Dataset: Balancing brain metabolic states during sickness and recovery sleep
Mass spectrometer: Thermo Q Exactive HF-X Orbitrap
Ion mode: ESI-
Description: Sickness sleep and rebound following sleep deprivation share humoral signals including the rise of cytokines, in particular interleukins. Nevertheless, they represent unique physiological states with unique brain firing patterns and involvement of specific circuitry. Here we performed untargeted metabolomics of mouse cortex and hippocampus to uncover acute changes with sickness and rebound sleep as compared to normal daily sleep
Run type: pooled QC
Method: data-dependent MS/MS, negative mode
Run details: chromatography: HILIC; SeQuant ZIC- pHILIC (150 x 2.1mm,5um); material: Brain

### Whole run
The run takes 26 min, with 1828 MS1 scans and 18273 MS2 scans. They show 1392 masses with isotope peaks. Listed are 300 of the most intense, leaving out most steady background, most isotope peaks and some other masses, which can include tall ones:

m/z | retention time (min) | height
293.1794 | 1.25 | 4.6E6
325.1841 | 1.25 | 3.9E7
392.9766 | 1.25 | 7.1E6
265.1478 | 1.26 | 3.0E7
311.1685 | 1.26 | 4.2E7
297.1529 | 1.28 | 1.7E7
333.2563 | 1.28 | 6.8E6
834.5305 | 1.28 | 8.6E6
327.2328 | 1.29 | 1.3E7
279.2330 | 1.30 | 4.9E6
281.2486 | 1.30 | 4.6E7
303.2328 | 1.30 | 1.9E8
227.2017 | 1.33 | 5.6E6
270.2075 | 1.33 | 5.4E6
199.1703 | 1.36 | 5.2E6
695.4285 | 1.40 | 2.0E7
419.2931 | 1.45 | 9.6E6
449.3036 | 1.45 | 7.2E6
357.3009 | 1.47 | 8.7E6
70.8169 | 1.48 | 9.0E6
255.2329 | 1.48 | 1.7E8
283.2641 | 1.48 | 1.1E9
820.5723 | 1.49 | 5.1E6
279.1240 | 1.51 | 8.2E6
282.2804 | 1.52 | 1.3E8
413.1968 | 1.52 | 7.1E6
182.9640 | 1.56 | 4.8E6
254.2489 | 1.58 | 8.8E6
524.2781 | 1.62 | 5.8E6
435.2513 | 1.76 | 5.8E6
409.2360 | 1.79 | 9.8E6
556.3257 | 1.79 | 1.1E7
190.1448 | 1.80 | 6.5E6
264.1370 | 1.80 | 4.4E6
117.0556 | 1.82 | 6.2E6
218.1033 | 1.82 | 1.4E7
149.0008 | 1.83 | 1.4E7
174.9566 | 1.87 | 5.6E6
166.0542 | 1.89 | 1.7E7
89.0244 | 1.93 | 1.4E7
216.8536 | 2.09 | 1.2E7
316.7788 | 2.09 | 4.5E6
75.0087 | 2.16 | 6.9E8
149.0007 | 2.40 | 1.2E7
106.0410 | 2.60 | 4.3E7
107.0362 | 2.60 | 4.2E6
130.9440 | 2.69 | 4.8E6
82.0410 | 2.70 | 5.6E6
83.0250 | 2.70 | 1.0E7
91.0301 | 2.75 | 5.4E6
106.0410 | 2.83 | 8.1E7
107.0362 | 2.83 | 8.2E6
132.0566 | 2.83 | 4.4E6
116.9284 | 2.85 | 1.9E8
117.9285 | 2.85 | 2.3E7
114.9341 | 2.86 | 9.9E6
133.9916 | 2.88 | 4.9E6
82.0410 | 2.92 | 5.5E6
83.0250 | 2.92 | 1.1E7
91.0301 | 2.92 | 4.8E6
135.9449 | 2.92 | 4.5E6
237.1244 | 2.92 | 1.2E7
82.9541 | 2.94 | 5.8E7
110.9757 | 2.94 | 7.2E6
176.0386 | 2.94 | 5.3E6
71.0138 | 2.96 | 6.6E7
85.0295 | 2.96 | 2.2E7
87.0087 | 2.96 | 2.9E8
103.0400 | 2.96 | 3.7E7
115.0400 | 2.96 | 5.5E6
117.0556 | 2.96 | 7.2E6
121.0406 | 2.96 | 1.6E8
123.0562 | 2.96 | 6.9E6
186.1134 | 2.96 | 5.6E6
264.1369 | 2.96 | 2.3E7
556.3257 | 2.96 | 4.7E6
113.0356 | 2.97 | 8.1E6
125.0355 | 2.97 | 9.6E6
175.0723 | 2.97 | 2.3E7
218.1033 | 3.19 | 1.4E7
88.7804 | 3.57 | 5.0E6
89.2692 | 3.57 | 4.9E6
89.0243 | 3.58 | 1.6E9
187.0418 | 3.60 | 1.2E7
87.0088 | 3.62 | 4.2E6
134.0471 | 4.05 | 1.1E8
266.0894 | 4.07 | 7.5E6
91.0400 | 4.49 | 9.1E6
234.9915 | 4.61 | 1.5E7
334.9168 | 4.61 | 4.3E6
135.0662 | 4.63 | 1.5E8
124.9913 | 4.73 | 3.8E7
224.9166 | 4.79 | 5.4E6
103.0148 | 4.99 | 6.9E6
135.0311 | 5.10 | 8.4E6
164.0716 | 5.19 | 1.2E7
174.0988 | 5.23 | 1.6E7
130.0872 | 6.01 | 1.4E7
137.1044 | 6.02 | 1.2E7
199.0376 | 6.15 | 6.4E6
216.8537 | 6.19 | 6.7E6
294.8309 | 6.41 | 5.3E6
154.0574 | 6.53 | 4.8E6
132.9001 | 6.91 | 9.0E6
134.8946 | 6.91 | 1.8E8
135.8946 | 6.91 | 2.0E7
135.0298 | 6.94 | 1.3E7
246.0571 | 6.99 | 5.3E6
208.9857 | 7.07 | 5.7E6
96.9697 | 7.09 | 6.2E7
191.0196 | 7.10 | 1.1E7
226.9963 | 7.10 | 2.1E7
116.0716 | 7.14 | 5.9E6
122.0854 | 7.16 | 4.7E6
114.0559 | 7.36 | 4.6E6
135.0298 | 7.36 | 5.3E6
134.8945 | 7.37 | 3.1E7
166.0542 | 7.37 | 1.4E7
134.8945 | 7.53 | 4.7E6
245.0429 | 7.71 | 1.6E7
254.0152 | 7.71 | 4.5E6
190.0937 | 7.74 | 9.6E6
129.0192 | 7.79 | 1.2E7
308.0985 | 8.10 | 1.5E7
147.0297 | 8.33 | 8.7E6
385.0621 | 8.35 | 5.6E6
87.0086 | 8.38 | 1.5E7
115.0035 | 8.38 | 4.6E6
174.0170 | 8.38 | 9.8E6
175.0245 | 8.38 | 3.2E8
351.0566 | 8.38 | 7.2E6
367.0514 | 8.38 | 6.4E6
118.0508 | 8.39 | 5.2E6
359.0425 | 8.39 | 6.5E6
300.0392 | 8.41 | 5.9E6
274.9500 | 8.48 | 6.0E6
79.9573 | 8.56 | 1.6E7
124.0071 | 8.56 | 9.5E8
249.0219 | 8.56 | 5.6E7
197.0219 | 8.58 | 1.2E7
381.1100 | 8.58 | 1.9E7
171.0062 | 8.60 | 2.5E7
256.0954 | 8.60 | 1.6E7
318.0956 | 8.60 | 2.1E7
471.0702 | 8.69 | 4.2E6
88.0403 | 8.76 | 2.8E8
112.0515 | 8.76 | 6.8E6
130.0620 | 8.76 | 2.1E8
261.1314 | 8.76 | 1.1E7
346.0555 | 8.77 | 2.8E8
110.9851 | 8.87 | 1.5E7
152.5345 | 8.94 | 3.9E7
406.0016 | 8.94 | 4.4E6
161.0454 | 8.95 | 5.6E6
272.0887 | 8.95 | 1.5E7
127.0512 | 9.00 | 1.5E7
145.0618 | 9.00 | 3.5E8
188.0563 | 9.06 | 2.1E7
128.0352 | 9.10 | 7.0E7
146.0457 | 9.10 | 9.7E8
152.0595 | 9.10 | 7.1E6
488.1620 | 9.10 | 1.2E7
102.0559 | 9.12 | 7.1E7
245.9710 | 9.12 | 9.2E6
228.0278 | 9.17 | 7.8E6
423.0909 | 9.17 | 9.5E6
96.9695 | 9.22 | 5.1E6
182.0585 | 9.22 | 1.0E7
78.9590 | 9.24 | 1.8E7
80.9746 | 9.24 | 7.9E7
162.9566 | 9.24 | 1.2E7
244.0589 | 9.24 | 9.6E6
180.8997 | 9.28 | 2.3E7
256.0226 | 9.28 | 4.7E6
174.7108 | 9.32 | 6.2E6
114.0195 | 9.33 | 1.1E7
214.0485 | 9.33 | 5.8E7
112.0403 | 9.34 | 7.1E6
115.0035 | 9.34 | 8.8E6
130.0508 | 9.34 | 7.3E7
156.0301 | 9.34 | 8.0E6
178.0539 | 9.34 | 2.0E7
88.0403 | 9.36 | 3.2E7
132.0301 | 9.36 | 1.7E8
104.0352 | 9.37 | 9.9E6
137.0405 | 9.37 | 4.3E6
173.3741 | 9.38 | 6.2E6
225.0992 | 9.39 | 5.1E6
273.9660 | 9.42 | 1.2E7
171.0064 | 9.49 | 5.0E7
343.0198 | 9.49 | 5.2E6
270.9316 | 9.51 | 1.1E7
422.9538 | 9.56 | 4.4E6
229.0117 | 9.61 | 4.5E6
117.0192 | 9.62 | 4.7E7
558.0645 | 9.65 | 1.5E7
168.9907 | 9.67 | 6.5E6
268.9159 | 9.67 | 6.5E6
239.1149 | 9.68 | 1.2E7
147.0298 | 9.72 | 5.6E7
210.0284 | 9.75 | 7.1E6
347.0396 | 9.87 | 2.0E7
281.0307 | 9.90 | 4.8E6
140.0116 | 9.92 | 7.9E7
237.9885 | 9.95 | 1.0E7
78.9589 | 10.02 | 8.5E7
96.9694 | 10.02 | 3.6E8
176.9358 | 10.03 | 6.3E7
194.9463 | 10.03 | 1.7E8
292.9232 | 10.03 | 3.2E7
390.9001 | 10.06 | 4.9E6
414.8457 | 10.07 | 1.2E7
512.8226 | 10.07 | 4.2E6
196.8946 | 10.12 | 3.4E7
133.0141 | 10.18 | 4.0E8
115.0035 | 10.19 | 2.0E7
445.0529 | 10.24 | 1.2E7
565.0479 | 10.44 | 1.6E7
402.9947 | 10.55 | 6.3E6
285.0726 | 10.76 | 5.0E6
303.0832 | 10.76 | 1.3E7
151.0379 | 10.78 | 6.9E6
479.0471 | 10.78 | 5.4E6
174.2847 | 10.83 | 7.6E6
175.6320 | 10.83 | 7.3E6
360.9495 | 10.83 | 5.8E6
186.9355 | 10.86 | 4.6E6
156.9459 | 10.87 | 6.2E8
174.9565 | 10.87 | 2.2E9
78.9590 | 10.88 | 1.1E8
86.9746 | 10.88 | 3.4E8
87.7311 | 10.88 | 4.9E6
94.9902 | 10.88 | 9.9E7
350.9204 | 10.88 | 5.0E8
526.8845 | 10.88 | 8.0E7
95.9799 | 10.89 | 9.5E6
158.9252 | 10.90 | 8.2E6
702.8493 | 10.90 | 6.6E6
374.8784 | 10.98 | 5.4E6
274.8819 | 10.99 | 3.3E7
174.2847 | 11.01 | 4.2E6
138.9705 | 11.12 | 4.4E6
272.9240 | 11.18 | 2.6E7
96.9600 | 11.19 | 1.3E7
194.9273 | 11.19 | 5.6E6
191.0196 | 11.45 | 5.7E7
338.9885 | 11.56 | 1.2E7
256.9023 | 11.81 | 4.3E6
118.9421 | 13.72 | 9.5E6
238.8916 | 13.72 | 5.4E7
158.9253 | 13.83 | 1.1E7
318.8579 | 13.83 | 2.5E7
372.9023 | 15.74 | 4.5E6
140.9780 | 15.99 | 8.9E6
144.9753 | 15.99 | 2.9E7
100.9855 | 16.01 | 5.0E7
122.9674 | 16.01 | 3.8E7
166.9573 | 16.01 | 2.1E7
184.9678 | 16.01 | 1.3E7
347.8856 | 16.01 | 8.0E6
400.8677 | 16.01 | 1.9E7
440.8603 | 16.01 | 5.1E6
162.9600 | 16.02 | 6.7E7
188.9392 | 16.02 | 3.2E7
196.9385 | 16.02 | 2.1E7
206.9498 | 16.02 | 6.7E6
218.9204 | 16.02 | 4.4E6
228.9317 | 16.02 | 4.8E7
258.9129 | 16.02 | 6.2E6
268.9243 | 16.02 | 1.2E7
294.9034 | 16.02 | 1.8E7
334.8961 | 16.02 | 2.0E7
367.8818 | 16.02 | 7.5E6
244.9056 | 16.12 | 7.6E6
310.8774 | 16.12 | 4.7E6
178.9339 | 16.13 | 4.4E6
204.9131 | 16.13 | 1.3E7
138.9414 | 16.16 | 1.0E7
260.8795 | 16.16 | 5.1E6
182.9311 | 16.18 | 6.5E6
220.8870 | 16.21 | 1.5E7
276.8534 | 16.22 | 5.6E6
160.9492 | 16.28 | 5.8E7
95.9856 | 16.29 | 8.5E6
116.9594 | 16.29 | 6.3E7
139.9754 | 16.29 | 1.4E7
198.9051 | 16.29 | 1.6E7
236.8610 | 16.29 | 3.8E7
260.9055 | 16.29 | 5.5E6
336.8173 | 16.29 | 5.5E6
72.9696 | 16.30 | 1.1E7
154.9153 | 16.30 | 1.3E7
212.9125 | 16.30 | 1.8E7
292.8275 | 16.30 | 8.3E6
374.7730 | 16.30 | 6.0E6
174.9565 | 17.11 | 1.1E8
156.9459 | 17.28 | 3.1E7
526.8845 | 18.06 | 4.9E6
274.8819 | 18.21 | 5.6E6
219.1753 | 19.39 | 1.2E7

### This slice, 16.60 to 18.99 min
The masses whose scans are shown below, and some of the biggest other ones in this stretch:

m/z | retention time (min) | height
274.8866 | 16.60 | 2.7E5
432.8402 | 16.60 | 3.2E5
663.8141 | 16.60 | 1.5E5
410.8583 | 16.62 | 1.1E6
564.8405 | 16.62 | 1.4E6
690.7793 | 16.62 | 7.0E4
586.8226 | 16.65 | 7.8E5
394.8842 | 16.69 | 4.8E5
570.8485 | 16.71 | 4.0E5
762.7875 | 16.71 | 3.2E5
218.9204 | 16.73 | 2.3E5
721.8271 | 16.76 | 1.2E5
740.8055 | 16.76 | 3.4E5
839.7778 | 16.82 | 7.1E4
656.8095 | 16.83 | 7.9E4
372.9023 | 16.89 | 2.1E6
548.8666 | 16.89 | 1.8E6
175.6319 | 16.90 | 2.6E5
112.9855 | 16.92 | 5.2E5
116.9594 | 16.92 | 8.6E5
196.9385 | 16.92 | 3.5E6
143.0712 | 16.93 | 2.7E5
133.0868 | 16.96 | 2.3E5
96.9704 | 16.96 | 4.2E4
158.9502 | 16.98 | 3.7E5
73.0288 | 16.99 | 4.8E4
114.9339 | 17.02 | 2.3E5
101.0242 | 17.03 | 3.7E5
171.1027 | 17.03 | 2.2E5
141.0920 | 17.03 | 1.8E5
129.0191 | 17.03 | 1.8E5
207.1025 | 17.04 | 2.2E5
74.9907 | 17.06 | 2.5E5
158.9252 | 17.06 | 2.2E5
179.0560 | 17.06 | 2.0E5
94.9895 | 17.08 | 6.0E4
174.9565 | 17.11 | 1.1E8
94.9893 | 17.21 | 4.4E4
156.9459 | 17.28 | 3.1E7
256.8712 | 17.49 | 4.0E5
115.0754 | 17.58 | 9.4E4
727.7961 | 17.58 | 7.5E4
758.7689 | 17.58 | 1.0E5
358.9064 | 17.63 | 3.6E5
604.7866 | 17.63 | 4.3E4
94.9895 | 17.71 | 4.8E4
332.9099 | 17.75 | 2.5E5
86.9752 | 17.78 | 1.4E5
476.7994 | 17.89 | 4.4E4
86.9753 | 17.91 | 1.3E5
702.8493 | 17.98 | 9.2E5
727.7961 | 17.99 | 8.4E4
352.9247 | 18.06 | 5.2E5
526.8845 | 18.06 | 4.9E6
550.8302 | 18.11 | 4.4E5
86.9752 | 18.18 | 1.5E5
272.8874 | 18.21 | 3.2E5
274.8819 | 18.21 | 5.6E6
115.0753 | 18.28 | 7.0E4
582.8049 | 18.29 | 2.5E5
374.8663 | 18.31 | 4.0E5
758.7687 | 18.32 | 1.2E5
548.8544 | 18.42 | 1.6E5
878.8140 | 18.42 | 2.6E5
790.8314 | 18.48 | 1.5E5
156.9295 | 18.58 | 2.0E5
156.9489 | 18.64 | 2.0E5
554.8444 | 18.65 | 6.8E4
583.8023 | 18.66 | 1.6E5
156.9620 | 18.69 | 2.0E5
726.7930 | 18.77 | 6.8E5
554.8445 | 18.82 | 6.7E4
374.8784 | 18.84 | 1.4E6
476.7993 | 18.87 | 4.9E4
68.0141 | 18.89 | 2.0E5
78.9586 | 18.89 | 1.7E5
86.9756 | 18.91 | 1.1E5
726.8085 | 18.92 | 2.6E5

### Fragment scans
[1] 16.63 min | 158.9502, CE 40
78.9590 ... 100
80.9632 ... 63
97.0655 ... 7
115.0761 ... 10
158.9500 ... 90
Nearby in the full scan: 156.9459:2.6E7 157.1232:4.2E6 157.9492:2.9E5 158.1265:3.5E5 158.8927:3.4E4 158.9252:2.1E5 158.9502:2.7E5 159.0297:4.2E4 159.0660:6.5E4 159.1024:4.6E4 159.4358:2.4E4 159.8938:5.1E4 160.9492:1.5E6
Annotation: Likely inorganic or metal-containing ion. Confidence 0.80. The spectrum may be mixed.

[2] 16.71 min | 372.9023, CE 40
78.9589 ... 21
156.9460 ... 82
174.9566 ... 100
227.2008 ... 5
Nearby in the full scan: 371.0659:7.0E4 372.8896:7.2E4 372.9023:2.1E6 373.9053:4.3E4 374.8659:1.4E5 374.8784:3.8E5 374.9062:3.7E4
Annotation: Likely inorganic or metal-containing ion. Confidence 0.80.

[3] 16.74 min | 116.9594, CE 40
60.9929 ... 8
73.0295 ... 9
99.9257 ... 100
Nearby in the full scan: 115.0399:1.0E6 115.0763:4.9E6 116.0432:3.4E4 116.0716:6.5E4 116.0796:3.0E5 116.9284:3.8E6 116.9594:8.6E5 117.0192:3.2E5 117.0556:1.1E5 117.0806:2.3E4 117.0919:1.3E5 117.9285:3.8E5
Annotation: Likely inorganic or metal-containing ion. Confidence 0.80. The spectrum may be mixed.

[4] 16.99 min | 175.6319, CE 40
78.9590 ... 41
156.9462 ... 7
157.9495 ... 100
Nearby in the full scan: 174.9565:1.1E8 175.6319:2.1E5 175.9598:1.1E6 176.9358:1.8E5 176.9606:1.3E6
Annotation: Likely inorganic or metal-containing ion. Confidence 0.80. The spectrum may be mixed.

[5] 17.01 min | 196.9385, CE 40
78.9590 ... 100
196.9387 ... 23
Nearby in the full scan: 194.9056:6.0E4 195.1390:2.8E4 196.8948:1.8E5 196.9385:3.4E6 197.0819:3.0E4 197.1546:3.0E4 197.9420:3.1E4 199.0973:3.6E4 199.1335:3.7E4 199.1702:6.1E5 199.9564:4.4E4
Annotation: Likely Medronic acid, O=P(O)(O)CP(=O)(O)O (CH6O6P2, [M+Na-2H]-). This ion alone may not settle the call. Confidence 0.76.
Assigned peaks:
- m/z 78.9590 O3P- metaphosphate
- m/z 196.9387 precursor

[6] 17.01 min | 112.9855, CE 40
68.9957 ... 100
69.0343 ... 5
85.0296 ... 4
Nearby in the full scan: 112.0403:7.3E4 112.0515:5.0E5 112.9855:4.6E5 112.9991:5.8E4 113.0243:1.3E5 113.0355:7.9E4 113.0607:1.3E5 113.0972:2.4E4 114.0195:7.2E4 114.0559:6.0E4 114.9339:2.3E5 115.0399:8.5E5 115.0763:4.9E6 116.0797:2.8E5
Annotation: [M-H]- of C2HF3O2; a weak lead is Trifluoroacetic acid, O=C(O)C(F)(F)F or something close to it. Confidence 0.52.
Assigned peaks:
- m/z 68.9957 CF3- loss of CO2
Ranked candidates for C2HF3O2 [M-H]-:
- Trifluoroacetic acid, O=C(O)C(F)(F)F, p=49%
- something else, p=51%

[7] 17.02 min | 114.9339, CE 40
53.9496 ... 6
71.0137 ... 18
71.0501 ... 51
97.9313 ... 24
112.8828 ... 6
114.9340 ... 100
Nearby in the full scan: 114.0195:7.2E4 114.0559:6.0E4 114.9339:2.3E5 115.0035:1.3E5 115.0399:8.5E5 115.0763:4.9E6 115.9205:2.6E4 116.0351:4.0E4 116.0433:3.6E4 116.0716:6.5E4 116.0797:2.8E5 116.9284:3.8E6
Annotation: Formula: undetermined. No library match. The spectrum may be mixed.

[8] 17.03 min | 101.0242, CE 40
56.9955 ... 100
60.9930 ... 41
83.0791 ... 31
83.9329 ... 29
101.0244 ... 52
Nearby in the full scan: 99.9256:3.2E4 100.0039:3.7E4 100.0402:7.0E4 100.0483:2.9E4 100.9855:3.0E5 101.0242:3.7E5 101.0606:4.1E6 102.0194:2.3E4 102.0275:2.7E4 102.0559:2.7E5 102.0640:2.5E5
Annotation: The ion is C4H5O3-. The spectrum may be mixed.

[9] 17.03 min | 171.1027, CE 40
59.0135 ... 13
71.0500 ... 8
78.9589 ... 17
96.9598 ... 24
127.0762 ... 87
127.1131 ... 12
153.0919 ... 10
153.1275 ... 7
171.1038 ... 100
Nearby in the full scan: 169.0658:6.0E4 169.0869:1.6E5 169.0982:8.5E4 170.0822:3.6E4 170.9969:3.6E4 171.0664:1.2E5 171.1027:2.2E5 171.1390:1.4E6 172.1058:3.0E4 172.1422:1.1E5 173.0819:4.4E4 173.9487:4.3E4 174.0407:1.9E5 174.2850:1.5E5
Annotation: The ion is C9H15O3-. Confidence 0.99.
Assigned peaks:
- m/z 59.0135 C2H3O2-
- m/z 71.0500 C4H7O-
- m/z 127.0762 C7H11O2- loss of C2H4O
- m/z 127.1131 C8H15O- loss of CO2
- m/z 153.0919 C9H13O2- loss of H2O
- m/z 171.1038 precursor

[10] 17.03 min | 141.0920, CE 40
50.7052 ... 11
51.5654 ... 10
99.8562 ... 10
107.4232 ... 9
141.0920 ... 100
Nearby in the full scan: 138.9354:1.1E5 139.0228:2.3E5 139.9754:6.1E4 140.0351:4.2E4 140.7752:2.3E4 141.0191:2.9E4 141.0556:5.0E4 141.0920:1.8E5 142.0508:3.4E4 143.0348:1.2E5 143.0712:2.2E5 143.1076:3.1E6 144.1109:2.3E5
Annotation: The ion is C8H13O2-. May be an in-source fragment.

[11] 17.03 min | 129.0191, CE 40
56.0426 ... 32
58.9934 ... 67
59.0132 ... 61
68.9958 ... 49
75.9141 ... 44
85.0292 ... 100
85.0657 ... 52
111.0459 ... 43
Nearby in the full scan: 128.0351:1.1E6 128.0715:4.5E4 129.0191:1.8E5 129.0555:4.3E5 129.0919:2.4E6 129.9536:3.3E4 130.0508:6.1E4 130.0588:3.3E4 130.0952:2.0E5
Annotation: The ion is C5H5O4-. The spectrum may be mixed.

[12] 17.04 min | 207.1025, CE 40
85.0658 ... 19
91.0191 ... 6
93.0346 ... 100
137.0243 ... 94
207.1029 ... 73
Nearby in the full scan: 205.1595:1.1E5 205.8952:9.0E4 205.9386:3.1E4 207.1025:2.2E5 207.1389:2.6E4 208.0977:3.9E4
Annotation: Ion C12H15O3-, likely [M-H]- of C12H16O3; structure open. Confidence 1.00.
Assigned peaks:
- m/z 85.0658 C5H9O-
- m/z 93.0346 C6H5O-
- m/z 137.0243 C7H5O3- loss of C5H10
- m/z 207.1029 precursor
Ranked candidates for C12H16O3 [M-H]-:
- Isoamyl salicylate, CC(C)CCOC(=O)c1ccccc1O, p=36%
- Amyl salicylate, CCCCCOC(=O)c1ccccc1O, p=21%
- 2-methylbutyl 2-hydroxybenzoate, CCC(C)COC(=O)c1ccccc1O, p=4%
- something else, p=39%

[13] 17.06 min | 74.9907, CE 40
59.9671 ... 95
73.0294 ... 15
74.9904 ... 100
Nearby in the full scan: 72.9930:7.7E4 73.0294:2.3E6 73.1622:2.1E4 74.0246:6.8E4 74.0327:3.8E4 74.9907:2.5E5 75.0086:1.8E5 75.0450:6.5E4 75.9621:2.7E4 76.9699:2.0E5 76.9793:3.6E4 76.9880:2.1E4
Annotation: Ion C2H3OS-, likely [M-H]- of C2H4OS; structure open. Confidence 0.88.
Ranked candidates for C2H4OS [M-H]-:
- Thioacetic acid, CC(=O)S, p=55%
- something else, p=45%

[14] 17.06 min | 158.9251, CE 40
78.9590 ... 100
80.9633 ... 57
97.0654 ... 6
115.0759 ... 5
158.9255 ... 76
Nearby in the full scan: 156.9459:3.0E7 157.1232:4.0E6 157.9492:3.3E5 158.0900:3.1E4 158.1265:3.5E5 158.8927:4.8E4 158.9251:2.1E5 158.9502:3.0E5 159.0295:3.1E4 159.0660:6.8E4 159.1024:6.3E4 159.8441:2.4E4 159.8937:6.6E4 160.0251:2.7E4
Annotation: Likely inorganic or metal-containing ion. Confidence 0.80. The spectrum may be mixed.

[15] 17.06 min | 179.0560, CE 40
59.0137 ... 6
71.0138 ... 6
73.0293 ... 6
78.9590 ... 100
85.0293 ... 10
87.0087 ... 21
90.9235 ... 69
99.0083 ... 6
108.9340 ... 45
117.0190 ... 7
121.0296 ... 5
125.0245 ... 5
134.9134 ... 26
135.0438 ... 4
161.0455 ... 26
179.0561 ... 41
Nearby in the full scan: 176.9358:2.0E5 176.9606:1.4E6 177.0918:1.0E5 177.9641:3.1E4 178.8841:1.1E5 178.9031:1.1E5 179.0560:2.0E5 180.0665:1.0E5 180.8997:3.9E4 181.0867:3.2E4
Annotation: The ion is C6H11O6-. Some main peaks are unassigned, so the spectrum may be mixed. The spectrum may be mixed.

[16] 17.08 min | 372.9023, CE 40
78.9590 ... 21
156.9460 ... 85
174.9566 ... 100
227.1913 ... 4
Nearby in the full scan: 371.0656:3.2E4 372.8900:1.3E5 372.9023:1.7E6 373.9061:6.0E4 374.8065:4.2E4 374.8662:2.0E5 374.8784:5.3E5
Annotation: Likely inorganic or metal-containing ion. Confidence 0.80.

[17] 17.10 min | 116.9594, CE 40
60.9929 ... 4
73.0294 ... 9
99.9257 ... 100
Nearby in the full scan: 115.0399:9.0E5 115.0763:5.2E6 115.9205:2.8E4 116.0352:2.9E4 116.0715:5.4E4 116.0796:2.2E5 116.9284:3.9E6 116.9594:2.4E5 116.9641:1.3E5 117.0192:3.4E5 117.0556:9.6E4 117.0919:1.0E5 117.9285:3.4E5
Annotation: Likely inorganic or metal-containing ion. Confidence 0.80. The spectrum may be mixed.

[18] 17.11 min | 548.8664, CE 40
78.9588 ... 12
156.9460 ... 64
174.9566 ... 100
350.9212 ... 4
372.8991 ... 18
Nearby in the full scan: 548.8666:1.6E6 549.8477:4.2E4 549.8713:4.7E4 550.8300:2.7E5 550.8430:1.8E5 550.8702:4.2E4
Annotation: Likely inorganic or metal-containing ion. Confidence 0.80.

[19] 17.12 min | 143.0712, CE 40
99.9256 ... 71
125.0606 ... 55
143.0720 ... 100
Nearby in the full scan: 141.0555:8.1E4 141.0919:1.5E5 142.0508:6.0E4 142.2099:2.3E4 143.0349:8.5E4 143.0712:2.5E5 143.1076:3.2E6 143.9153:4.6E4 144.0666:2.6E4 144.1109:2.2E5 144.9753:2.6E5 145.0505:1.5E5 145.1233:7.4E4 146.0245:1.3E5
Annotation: The ion is C7H11O3-. The spectrum may be mixed.

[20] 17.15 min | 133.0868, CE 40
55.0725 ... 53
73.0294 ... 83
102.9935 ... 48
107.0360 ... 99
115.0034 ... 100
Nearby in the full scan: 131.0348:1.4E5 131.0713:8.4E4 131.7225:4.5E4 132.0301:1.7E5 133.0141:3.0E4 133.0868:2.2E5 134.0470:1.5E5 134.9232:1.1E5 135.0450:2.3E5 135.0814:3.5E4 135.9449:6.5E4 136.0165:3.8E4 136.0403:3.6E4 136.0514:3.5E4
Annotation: Ion C6H13O3-, likely [M-H]- of C6H14O3; structure open. Some main peaks are unassigned, so the spectrum may be mixed.

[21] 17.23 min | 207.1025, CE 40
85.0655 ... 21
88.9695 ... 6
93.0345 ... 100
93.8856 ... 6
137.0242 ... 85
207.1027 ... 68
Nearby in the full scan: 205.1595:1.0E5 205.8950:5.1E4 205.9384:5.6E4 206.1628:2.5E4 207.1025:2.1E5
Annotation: Ion C12H15O3-, likely [M-H]- of C12H16O3; structure open. Confidence 0.99.
Assigned peaks:
- m/z 85.0655 C5H9O-
- m/z 93.0345 C6H5O-
- m/z 137.0242 C7H5O3- loss of C5H10
- m/z 207.1027 precursor
Ranked candidates for C12H16O3 [M-H]-:
- Isoamyl salicylate, CC(C)CCOC(=O)c1ccccc1O, p=35%
- Amyl salicylate, CCCCCOC(=O)c1ccccc1O, p=21%
- 2-methylbutyl 2-hydroxybenzoate, CCC(C)COC(=O)c1ccccc1O, p=4%
- something else, p=40%

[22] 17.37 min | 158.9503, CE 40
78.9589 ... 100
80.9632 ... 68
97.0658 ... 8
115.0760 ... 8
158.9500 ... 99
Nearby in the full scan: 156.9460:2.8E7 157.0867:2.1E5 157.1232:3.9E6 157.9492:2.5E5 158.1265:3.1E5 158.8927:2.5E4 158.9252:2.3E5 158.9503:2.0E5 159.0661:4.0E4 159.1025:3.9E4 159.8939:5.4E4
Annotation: Likely inorganic or metal-containing ion. Confidence 0.80. The spectrum may be mixed.

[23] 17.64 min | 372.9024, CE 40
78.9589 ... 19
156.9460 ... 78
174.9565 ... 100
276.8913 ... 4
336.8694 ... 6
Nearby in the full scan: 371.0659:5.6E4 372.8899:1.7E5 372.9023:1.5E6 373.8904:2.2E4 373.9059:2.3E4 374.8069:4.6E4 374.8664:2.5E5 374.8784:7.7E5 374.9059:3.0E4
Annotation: Likely inorganic or metal-containing ion. Confidence 0.80.

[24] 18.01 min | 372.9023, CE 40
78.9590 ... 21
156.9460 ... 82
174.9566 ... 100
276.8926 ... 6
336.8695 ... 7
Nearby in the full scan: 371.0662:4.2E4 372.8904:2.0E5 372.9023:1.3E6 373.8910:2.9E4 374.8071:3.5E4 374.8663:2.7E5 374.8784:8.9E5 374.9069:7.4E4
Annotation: Likely inorganic or metal-containing ion. Confidence 0.80.

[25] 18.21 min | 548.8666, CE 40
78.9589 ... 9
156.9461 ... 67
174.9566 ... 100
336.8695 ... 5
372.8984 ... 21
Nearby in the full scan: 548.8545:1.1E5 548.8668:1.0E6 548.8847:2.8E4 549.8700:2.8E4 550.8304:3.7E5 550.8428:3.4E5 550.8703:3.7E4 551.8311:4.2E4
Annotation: Likely inorganic or metal-containing ion. Confidence 0.80.

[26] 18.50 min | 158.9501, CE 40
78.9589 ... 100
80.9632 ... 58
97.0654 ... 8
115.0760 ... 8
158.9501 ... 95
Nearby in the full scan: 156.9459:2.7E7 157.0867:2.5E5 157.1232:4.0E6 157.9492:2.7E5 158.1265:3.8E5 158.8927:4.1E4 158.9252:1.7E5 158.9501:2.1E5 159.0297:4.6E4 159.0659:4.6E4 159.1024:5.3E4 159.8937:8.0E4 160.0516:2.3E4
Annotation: Likely inorganic or metal-containing ion. Confidence 0.80. The spectrum may be mixed.

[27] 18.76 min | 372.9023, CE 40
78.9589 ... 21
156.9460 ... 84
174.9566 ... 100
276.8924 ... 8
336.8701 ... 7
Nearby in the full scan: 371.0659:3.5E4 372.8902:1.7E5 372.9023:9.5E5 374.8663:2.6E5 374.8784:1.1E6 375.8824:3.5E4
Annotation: Likely inorganic or metal-containing ion. Confidence 0.80.

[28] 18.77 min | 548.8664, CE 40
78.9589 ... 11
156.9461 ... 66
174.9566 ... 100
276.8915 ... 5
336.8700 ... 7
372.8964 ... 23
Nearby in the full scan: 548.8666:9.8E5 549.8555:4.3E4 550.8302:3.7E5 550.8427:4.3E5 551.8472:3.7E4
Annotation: Likely inorganic or metal-containing ion. Confidence 0.80.

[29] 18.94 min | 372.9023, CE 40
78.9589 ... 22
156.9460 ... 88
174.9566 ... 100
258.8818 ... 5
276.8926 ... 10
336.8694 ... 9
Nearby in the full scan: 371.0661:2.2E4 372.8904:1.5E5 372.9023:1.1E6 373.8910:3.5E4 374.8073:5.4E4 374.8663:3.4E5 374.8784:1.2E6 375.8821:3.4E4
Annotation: Likely inorganic or metal-containing ion. Confidence 0.80.

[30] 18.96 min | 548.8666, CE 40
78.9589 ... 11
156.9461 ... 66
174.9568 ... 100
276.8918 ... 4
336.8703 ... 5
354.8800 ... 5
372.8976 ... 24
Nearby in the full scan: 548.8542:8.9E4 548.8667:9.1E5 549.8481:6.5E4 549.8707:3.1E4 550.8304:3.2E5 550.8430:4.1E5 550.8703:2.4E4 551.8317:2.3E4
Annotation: Likely inorganic or metal-containing ion. Confidence 0.80.

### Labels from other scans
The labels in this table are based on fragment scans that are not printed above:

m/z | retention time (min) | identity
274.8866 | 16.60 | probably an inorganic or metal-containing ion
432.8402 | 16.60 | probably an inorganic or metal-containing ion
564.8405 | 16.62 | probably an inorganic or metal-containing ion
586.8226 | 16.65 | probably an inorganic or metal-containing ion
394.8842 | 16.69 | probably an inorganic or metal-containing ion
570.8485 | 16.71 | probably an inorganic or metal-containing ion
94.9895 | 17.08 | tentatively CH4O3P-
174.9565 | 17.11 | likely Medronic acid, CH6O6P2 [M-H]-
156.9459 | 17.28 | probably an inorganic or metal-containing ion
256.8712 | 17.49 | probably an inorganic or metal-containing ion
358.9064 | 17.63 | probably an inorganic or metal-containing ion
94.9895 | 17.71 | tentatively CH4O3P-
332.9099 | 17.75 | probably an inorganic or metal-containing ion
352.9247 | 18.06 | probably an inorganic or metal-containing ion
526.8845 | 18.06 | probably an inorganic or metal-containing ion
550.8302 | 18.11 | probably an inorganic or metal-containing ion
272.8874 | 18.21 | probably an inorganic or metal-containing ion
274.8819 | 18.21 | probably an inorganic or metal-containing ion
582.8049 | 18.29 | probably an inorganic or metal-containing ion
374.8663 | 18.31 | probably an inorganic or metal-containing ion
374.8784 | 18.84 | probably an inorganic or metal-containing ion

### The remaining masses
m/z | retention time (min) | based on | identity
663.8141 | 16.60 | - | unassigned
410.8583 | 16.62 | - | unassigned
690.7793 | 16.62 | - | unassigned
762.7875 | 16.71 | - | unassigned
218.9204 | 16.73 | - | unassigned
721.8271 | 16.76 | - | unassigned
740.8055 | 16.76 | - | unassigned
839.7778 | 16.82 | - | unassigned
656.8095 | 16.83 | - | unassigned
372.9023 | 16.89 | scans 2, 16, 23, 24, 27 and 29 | probably an inorganic or metal-containing ion
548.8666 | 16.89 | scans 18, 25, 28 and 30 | probably an inorganic or metal-containing ion
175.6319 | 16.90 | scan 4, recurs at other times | probably an inorganic or metal-containing ion (perhaps background, or a peak's tail)
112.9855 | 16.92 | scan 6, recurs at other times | tentatively Trifluoroacetic acid or an isomer, C2HF3O2 [M-H]-, usually a lab contaminant (perhaps background, or a peak's tail)
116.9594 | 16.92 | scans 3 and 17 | probably an inorganic or metal-containing ion
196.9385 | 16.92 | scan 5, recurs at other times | likely Medronic acid, CH6O6P2 [M+Na-2H]- (perhaps background, or a peak's tail)
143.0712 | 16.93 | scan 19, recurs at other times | probably C7H11O3- (the spectrum may be mixed) (perhaps background, or a peak's tail)
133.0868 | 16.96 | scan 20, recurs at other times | probably C6H14O3 [M-H]- (the spectrum may be mixed) (perhaps background, or a peak's tail)
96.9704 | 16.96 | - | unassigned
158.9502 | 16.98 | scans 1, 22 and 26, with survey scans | probably an isotope peak of 156.9459
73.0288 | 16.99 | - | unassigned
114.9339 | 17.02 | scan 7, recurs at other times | unassigned (perhaps background, or a peak's tail)
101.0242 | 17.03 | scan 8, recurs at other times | probably C4H5O3- (the spectrum may be mixed) (perhaps background, or a peak's tail)
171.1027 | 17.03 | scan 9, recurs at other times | C9H15O3- (perhaps background, or a peak's tail)
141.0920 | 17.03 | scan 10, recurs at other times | probably C8H13O2- (perhaps background, or a peak's tail)
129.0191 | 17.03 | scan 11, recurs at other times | probably C5H5O4- (the spectrum may be mixed) (perhaps background, or a peak's tail)
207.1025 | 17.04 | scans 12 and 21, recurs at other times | probably C12H16O3 [M-H]- (perhaps background, or a peak's tail)
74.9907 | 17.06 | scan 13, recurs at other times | probably C2H4OS [M-H]- (perhaps background, or a peak's tail)
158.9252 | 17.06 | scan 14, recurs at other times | probably an inorganic or metal-containing ion (perhaps background, or a peak's tail)
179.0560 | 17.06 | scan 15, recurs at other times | probably C6H11O6- (the spectrum may be mixed) (perhaps background, or a peak's tail)
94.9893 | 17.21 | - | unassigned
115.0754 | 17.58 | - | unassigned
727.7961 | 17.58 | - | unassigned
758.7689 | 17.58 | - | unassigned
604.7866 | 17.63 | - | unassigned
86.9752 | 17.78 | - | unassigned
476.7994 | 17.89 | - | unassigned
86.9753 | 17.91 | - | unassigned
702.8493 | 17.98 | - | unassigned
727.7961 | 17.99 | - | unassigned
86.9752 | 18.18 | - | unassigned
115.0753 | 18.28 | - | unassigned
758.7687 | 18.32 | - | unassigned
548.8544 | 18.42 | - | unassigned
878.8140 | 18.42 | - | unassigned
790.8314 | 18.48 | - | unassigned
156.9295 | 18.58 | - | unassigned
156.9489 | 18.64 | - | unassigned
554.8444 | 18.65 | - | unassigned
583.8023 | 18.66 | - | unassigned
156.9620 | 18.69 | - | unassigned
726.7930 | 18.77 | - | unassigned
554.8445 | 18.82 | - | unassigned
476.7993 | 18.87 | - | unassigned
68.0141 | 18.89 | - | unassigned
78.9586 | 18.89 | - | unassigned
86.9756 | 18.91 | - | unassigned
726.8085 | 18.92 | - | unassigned